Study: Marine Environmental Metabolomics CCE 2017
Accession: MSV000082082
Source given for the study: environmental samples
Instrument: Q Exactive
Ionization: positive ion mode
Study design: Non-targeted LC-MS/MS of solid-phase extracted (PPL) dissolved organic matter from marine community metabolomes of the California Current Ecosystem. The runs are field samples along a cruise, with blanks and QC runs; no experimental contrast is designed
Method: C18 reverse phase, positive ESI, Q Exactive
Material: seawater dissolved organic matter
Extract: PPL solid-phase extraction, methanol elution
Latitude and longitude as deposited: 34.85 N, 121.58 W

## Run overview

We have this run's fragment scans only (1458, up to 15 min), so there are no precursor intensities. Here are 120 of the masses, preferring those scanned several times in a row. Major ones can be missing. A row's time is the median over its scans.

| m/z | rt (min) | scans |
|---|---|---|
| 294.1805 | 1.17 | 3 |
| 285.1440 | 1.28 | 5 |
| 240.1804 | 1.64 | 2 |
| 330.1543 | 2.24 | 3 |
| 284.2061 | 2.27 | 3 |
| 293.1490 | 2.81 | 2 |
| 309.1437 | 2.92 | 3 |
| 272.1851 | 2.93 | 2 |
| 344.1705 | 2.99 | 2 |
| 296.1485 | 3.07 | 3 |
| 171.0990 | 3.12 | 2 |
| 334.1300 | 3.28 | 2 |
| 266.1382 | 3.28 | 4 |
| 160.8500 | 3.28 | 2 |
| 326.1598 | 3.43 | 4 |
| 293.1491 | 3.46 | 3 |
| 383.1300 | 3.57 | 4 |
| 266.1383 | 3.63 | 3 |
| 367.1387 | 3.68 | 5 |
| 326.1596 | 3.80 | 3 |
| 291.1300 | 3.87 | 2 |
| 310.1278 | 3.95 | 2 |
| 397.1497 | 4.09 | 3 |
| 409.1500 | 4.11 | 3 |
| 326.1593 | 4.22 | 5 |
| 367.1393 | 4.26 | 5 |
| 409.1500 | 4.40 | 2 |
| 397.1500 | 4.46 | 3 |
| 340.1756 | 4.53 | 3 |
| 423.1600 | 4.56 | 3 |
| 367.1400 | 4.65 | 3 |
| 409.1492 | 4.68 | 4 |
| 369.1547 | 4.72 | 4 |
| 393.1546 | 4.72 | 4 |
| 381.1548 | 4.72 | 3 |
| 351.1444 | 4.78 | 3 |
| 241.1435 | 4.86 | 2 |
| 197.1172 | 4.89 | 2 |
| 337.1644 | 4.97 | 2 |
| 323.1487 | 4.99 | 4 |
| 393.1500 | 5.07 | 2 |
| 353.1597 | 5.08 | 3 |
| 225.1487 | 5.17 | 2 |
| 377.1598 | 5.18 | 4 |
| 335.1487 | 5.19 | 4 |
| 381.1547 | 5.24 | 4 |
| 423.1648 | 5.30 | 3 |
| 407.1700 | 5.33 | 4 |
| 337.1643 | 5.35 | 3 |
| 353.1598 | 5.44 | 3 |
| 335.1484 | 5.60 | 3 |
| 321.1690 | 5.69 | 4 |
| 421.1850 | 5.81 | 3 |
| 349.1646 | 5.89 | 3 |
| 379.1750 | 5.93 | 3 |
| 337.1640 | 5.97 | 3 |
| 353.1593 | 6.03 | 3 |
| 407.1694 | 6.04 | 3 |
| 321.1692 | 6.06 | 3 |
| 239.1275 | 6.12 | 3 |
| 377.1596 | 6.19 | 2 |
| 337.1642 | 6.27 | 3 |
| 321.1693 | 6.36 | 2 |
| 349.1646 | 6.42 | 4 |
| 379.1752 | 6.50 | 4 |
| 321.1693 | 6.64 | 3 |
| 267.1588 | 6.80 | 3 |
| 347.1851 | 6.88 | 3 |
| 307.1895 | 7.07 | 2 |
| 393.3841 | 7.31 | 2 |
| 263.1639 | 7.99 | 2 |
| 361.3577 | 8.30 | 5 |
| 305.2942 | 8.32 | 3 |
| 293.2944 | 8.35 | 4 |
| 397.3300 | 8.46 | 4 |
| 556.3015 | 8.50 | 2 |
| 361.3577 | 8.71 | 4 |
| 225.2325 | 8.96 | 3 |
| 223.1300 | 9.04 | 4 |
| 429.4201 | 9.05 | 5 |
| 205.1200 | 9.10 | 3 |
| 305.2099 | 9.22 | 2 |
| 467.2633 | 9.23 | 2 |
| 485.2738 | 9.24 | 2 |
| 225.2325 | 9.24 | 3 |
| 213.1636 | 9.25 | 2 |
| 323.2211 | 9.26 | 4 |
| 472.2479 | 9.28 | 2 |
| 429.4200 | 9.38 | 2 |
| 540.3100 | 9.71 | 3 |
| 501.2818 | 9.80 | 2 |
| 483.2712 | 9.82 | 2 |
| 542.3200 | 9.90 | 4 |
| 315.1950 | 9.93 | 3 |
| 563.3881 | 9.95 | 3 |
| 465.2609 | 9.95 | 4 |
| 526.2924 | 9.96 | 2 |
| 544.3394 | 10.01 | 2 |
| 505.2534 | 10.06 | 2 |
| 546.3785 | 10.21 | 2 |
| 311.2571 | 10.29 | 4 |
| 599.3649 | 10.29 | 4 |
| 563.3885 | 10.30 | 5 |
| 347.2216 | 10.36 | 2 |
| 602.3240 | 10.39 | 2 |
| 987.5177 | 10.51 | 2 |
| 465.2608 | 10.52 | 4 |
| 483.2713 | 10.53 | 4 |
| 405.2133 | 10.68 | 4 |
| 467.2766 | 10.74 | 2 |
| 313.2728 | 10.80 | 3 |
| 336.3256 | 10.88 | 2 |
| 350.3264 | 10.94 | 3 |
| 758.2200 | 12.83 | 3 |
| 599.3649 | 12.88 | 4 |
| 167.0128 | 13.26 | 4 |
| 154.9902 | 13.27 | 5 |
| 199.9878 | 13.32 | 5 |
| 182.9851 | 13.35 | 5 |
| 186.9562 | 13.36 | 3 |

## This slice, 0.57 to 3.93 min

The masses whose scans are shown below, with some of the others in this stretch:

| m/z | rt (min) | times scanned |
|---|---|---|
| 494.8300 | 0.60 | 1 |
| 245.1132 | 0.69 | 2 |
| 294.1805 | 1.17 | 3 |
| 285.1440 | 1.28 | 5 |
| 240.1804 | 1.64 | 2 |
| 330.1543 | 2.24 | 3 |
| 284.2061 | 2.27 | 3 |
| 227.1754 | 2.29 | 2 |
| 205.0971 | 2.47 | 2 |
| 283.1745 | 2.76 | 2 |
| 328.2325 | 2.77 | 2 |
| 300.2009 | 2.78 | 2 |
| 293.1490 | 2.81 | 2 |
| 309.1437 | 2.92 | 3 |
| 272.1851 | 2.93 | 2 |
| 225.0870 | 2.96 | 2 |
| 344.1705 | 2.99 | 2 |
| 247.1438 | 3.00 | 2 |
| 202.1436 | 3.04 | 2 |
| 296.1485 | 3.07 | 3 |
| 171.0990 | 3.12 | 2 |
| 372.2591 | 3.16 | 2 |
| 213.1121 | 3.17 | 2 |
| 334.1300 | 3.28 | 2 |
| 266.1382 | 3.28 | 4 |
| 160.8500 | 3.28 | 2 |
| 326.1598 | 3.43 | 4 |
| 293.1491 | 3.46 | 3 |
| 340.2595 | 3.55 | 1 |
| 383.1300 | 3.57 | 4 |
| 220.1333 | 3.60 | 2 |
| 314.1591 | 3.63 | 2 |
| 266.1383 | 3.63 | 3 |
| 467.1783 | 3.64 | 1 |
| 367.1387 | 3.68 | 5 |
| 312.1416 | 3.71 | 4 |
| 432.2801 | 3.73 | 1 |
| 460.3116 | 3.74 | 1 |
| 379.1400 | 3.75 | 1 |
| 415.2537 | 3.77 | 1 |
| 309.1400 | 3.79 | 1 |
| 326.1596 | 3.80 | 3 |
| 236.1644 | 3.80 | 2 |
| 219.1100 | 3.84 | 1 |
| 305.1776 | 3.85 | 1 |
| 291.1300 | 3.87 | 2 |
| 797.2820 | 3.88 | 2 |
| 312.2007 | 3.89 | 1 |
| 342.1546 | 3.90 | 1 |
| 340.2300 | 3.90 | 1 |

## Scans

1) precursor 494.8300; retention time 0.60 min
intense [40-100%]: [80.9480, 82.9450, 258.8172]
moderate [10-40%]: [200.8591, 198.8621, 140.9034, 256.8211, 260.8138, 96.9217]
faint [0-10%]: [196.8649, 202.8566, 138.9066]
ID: Reads as inorganic or metal-containing ion. (p = 0.80)

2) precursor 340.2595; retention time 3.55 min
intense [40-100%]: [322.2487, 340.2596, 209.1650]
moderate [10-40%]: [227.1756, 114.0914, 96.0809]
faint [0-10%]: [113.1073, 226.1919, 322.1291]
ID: Likely O=C1CCCCCNC(=O)CCCCCNC(=O)CCCCCN1 (C18H33N3O3, [M+H]+). (p = 0.74). Class: Lactams.
Possible structures for C18H33N3O3 [M+H]+ (probability):
O=C1CCCCCNC(=O)CCCCCNC(=O)CCCCCN1: 74%
none of these: 26%
Annotated peaks:
96.0809 C6H10N+
113.1073 C6H13N2+
114.0914 C6H12NO+
209.1650 C12H21N2O+
226.1919 C12H24N3O+
227.1756 C12H23N2O2+
322.2487 C18H32N3O2+ loss of H2O
340.2596 precursor

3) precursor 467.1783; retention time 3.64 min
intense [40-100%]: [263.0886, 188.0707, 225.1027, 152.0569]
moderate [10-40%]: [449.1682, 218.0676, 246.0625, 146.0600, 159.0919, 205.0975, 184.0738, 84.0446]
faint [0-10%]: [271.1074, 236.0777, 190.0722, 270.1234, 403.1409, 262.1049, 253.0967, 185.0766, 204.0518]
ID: C21H23N8O5+; most likely C21H22N8O5 as [M+H]+. No structure assigned. (p = 0.83). Class: Carboxylic acids and derivatives.
Annotated peaks:
84.0446 C4H6NO+
146.0600 C9H8NO+
152.0569 C5H6N5O+
159.0919 C10H11N2+
188.0707 C11H10NO2+
190.0722 C8H8N5O+
204.0518 C8H6N5O2+
205.0975 C11H13N2O2+
218.0676 C9H8N5O2+
225.1027 C14H13N2O+
236.0777 C9H10N5O3+
246.0625 C10H8N5O3+
253.0967 C15H13N2O2+
262.1049 C10H12N7O2+
263.0886 C10H11N6O3+
270.1234 C15H16N3O2+
271.1074 C15H15N2O3+
449.1682 C21H21N8O4+ loss of H2O

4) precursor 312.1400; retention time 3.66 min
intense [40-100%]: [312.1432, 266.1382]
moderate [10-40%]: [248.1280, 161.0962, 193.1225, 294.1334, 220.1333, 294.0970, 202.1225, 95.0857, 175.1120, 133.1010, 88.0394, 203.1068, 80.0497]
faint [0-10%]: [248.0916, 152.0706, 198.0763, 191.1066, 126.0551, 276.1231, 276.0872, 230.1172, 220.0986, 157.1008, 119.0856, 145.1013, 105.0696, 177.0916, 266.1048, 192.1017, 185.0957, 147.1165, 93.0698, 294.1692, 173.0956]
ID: Small ions: 157.1008 C12H13+, 147.1165 C11H15+, 126.0551 C6H8NO2+, 119.0856 C9H11+, 105.0696 C8H9+, 95.0857 C7H11+, 93.0698 C7H9+, 88.0394 C3H6NO2+, 80.0497 C5H6N+.

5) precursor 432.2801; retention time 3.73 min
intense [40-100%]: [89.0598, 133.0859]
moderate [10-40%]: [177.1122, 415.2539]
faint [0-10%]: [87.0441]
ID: Likely Nonaethylene glycol, OCCOCCOCCOCCOCCOCCOCCOCCOCCO (C18H38O10, [M+NH4]+). (p = 0.88). Class: Organooxygen compounds.
Possible structures for C18H38O10 [M+NH4]+ (probability):
Nonaethylene glycol, OCCOCCOCCOCCOCCOCCOCCOCCOCCO: 88%
none of these: 12%
Annotated peaks:
87.0441 C4H7O2+
89.0598 C4H9O2+ (piece *CCOCCO)
177.1122 C8H17O4+ (piece *CCOCCOCCOCCO)
415.2539 C18H39O10+ loss of NH3

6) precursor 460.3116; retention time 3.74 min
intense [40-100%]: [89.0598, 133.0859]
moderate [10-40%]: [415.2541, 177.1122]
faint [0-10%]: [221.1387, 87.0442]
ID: [M+NH4]+ of C20H42O10; best candidate, uncertain: PEG-10EO, CCOCCOCCOCCOCCOCCOCCOCCOCCOCCO. (p = 0.54). Class: Organooxygen compounds.
Possible structures for C20H42O10 [M+NH4]+ (probability):
PEG-10EO, CCOCCOCCOCCOCCOCCOCCOCCOCCOCCO: 54%
none of these: 46%
Annotated peaks:
87.0442 C4H7O2+
89.0598 C4H9O2+
177.1122 C8H17O4+
221.1387 C10H21O5+
415.2541 C18H39O10+ loss of C2H7N

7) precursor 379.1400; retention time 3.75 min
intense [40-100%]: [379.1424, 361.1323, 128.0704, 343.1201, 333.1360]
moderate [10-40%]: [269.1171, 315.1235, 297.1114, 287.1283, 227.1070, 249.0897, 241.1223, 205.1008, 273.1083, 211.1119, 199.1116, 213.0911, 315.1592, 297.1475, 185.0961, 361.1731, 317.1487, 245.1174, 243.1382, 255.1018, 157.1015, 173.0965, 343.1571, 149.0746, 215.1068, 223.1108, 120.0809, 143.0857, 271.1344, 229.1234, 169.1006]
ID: Formula candidates: C19H24ClN2O4+, score 0.12. Mass differences fit 2 H2O to 343.1201, CH2O2 to 333.1360, CH2O2 + H2O to 315.1235. Small ions: 169.1006 C13H13+, 157.1015 C12H13+, 143.0857 C11H11+, 128.0704 C6H10NO2+, 120.0809 C8H10N+.

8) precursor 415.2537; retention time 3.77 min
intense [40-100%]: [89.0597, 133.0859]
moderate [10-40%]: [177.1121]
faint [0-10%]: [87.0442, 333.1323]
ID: Elutes with scan 5, and together they fit one molecule, C18H38O10, as [M+NH4]+ there and [M+H]+ here. Likely Nonaethylene glycol, OCCOCCOCCOCCOCCOCCOCCOCCOCCO (C18H38O10, [M+H]+). (p = 0.89). Class: Organooxygen compounds.
Possible structures for C18H38O10 [M+H]+ (probability):
Nonaethylene glycol, OCCOCCOCCOCCOCCOCCOCCOCCOCCO: 89%
none of these: 11%
Annotated peaks:
87.0442 C4H7O2+
89.0597 C4H9O2+ (piece *CCOCCO)
177.1121 C8H17O4+ (piece *CCOCCOCCOCCO)

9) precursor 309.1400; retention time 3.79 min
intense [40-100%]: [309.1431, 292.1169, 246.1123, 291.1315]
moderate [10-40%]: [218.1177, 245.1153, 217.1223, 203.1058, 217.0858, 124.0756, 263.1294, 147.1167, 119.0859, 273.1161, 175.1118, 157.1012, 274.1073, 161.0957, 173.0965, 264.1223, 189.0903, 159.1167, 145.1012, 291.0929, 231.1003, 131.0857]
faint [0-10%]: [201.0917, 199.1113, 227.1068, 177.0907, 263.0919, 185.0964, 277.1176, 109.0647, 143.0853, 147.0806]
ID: Small ions: 157.1012 C12H13+, 143.0853 C11H11+, 131.0857 C10H11+, 119.0859 C9H11+, 109.0647 C7H9O+.

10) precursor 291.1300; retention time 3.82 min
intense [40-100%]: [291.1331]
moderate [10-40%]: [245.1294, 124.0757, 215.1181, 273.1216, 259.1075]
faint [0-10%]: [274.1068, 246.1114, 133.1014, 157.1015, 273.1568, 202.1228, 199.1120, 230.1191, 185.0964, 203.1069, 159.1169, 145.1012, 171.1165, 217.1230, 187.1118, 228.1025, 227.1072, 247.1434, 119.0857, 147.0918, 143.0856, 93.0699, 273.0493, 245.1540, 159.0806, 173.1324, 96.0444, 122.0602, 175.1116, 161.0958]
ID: Small ions: 147.0918 C9H11N2+, 124.0757 C7H10NO+, 122.0602 C7H8NO+, 119.0857 C9H11+, 96.0444 C5H6NO+, 93.0699 C7H9+.

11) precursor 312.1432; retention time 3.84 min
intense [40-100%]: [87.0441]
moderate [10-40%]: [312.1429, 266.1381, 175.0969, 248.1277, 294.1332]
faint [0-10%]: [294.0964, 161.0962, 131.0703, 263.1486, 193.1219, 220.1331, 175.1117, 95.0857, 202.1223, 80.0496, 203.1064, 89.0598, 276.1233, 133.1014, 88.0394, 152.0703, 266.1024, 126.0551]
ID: [M+H]+ of C15H21NO6; best candidate, uncertain: Domoic acid, CC(=CC=CC(C)C(=O)O)C1CNC(C(=O)O)C1CC(=O)O. (p = 0.51).
Possible structures for C15H21NO6 [M+H]+ (probability):
Domoic acid, CC(=CC=CC(C)C(=O)O)C1CNC(C(=O)O)C1CC(=O)O: 51%
none of these: 49%
Annotated peaks:
80.0496 C5H6N+
87.0441 C4H7O2+
88.0394 C3H6NO2+
89.0598 C4H9O2+
95.0857 C7H11+
126.0551 C6H8NO2+
131.0703 C6H11O3+
152.0703 C8H10NO2+
161.0962 C11H13O+
175.0969 C8H15O4+
175.1117 C12H15O+
193.1219 C12H17O2+
202.1223 C13H16NO+
203.1064 C13H15O2+
220.1331 C13H18NO2+ loss of C2H4O4
248.1277 C14H18NO3+ loss of CH2O2 + H2O
266.1024 C13H16NO5+ loss of C2H6O
266.1381 C14H20NO4+ loss of CH2O2
276.1233 C15H18NO4+ loss of 2 H2O
294.1332 C15H20NO5+ loss of H2O
312.1429 precursor

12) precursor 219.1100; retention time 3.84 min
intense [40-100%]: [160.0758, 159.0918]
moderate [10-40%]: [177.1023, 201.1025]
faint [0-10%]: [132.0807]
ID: Formula candidates: C10H16N2NaO2+, score 0.16.

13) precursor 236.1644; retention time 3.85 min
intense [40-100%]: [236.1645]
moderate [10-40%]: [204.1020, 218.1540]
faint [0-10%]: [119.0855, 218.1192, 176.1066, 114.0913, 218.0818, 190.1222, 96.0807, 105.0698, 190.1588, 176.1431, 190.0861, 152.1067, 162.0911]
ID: Composition C14H22NO2+; not identified further. (p = 1.00).
Annotated peaks:
96.0807 C6H10N+
105.0698 C8H9+
114.0913 C6H12NO+
119.0855 C9H11+
152.1067 C9H14NO+ loss of C5H8O
162.0911 C10H12NO+ loss of C4H10O
176.1066 C11H14NO+ loss of C3H8O
176.1431 C12H18N+ loss of C2H4O2
190.1222 C12H16NO+ loss of C2H6O
190.1588 C13H20N+ loss of CH2O2
218.1540 C14H20NO+ loss of H2O
236.1645 precursor

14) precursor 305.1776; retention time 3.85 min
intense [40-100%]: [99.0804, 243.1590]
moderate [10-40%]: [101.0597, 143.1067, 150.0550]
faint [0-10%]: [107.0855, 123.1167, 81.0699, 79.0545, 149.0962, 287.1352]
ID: Formula candidates: C15H29O4S+, score 0.85. The first would be C15H28O4S as [M+H]+. Assuming C15H29O4S+: peaks explained: 243.1590 C13H23O4+, 149.0962 C10H13O+, 143.1067 C8H15O2+, 123.1167 C9H15+, 107.0855 C8H11+, 101.0597 C5H9O2+, 99.0804 C6H11O+, 81.0699 C6H9+, 79.0545 C6H7+.

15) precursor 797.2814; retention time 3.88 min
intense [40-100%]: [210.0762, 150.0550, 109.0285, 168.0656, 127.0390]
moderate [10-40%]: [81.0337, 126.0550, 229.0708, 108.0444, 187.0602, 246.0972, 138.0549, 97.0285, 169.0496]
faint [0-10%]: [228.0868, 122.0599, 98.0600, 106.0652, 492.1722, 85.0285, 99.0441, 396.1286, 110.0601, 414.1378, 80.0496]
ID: Tentative composition C32H49N2O21+. (p = 0.55).
Annotated peaks:
80.0496 C5H6N+
81.0337 C5H5O+
85.0285 C4H5O2+
97.0285 C5H5O2+
98.0600 C5H8NO+
99.0441 C5H7O2+
106.0652 C7H8N+
108.0444 C6H6NO+
109.0285 C6H5O2+
110.0601 C6H8NO+
122.0599 C7H8NO+
126.0550 C6H8NO2+
127.0390 C6H7O3+
138.0549 C7H8NO2+
150.0550 C8H8NO2+
168.0656 C8H10NO3+
169.0496 C8H9O4+
187.0602 C8H11O5+
210.0762 C10H12NO4+
228.0868 C10H14NO5+
229.0708 C10H13O6+
246.0972 C10H16NO6+
396.1286 C18H22NO9+
414.1378 C18H24NO10+
492.1722 C20H30NO13+

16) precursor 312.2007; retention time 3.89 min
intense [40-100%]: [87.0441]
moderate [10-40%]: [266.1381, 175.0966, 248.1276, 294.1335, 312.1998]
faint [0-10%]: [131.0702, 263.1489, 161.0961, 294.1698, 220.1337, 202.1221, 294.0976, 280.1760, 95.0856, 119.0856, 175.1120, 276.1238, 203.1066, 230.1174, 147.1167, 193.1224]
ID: C13H30NO7+; most likely C13H26O7 as [M+NH4]+. No structure assigned. A better scan would help confirm this. (p = 0.85).
Possible structures for C13H26O7 [M+NH4]+ (probability):
COCCOCCOCCOCCOCCOC(C)=O: 15%
2-methoxy-1,4,7,10,13,16-hexaoxacyclooctadecane, COC1COCCOCCOCCOCCOCCO1: 5%
COCCOCCOCCOCCOCCOCC=O: 3%
none of these: 77%
Annotated peaks:
87.0441 C4H7O2+
95.0856 C7H11+
119.0856 C9H11+
131.0702 C6H11O3+
147.1167 C11H15+
161.0961 C11H13O+
193.1224 C12H17O2+
263.1489 C12H23O6+
280.1760 C12H26NO6+ loss of CH4O
312.1998 precursor

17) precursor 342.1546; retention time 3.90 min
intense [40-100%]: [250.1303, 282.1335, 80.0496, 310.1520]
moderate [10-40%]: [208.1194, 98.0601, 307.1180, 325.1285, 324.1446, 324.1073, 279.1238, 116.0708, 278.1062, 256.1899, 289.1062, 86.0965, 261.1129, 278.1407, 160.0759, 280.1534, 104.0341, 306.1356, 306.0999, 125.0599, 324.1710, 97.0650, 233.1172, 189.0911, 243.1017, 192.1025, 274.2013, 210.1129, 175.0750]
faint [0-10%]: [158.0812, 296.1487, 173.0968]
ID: Composition C16H24NO7+; not identified further. (p = 0.99).
Annotated peaks:
80.0496 C5H6N+
86.0965 C5H12N+
97.0650 C6H9O+
98.0601 C5H8NO+
104.0341 C3H6NO3+
116.0708 C5H10NO2+
125.0599 C7H9O2+
158.0812 C7H12NO3+
160.0759 C10H10NO+
173.0968 C12H13O+
175.0750 C11H11O2+
189.0911 C12H13O2+
192.1025 C11H14NO2+
210.1129 C11H16NO3+
233.1172 C14H17O3+
243.1017 C15H15O3+
261.1129 C15H17O4+
279.1238 C15H19O5+ loss of CH5NO2
280.1534 C15H22NO4+ loss of CH2O3
282.1335 C14H20NO5+ loss of C2H4O2
289.1062 C16H17O5+ loss of 2 H2O + NH3
296.1487 C15H22NO5+ loss of CH2O2
307.1180 C16H19O6+ loss of H2O + NH3
324.1446 C16H22NO6+ loss of H2O
325.1285 C16H21O7+ loss of NH3

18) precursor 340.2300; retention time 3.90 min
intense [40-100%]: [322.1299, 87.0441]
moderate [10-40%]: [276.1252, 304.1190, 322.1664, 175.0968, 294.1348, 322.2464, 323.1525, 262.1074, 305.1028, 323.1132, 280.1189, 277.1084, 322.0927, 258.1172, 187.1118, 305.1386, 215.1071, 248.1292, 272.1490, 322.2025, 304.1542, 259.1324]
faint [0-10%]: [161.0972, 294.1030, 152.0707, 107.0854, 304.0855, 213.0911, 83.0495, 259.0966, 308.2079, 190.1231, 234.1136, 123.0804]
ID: Small ions: 152.0707 C8H10NO2+, 123.0804 C8H11O+, 107.0854 C8H11+, 87.0441 C4H7O2+, 83.0495 C5H7O+.

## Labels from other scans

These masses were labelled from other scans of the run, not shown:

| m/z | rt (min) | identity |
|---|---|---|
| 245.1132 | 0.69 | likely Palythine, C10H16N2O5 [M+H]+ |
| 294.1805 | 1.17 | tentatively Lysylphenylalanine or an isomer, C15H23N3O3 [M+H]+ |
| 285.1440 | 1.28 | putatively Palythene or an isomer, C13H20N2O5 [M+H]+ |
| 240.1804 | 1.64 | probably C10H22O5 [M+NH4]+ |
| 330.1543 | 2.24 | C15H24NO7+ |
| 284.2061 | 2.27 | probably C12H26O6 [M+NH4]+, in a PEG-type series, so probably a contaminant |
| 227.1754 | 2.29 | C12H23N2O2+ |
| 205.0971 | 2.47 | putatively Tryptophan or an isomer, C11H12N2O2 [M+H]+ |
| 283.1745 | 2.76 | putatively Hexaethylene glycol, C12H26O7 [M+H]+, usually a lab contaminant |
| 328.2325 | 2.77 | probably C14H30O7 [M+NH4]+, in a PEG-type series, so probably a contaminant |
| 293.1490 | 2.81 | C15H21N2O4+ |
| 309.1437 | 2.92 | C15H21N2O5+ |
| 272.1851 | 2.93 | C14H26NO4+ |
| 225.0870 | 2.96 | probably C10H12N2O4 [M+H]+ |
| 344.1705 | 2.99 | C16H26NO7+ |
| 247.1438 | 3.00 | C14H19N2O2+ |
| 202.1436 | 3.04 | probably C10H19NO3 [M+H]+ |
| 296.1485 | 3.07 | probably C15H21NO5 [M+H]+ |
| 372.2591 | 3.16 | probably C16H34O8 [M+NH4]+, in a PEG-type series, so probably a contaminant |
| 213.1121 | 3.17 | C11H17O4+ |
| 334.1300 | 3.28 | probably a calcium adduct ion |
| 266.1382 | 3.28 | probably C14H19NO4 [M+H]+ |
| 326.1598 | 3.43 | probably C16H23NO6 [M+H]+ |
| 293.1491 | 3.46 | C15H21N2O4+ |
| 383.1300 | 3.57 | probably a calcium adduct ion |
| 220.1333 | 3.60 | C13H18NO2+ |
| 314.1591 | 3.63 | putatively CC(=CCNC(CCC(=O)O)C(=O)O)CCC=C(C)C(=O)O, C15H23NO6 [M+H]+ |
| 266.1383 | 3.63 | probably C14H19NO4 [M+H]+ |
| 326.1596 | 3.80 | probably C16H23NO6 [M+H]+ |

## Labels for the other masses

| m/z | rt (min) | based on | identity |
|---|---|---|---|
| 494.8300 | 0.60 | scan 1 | probably an inorganic or metal-containing ion |
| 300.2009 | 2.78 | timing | probably [M+NH4]+ of the molecule that gives 283.1745 (putatively Hexaethylene glycol), usually a lab contaminant |
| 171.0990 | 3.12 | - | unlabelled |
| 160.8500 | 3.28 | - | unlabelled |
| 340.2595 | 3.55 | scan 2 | likely O=C1CCCCCNC(=O)CCCCCNC(=O)CCCCCN1, C18H33N3O3 [M+H]+, usually a lab contaminant |
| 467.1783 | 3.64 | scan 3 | probably C21H22N8O5 [M+H]+ |
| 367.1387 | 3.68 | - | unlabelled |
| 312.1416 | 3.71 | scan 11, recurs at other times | tentatively Domoic acid, C15H21NO6 [M+H]+ (perhaps background, or a peak's tail) |
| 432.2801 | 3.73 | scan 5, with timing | probably [M+NH4]+ of the molecule that gives 415.2537 (likely Nonaethylene glycol), usually a lab contaminant |
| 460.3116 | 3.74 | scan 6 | tentatively PEG-10EO, C20H42O10 [M+NH4]+, usually a lab contaminant |
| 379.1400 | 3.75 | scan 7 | unlabelled |
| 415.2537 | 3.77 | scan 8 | likely Nonaethylene glycol, C18H38O10 [M+H]+, usually a lab contaminant |
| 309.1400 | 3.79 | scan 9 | unlabelled |
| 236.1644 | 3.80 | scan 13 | C14H22NO2+ |
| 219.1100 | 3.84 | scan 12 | unlabelled |
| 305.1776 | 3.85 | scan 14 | unlabelled |
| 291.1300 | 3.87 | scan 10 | unlabelled |
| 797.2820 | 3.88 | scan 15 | tentatively C32H49N2O21+ |
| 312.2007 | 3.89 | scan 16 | probably C13H26O7 [M+NH4]+ |
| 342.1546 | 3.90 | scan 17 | C16H24NO7+ |
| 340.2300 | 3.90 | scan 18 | unlabelled |

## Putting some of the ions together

- At 2.76 min, 2 masses probably come from one molecule, putatively Hexaethylene glycol (C12H26O7), usually a lab contaminant: 283.1745 [M+H]+ and 300.2009 [M+NH4]+.
- At 3.77 min, 2 masses probably come from one molecule, likely Nonaethylene glycol (C18H38O10), usually a lab contaminant: 415.2537 [M+H]+ and 432.2801 [M+NH4]+.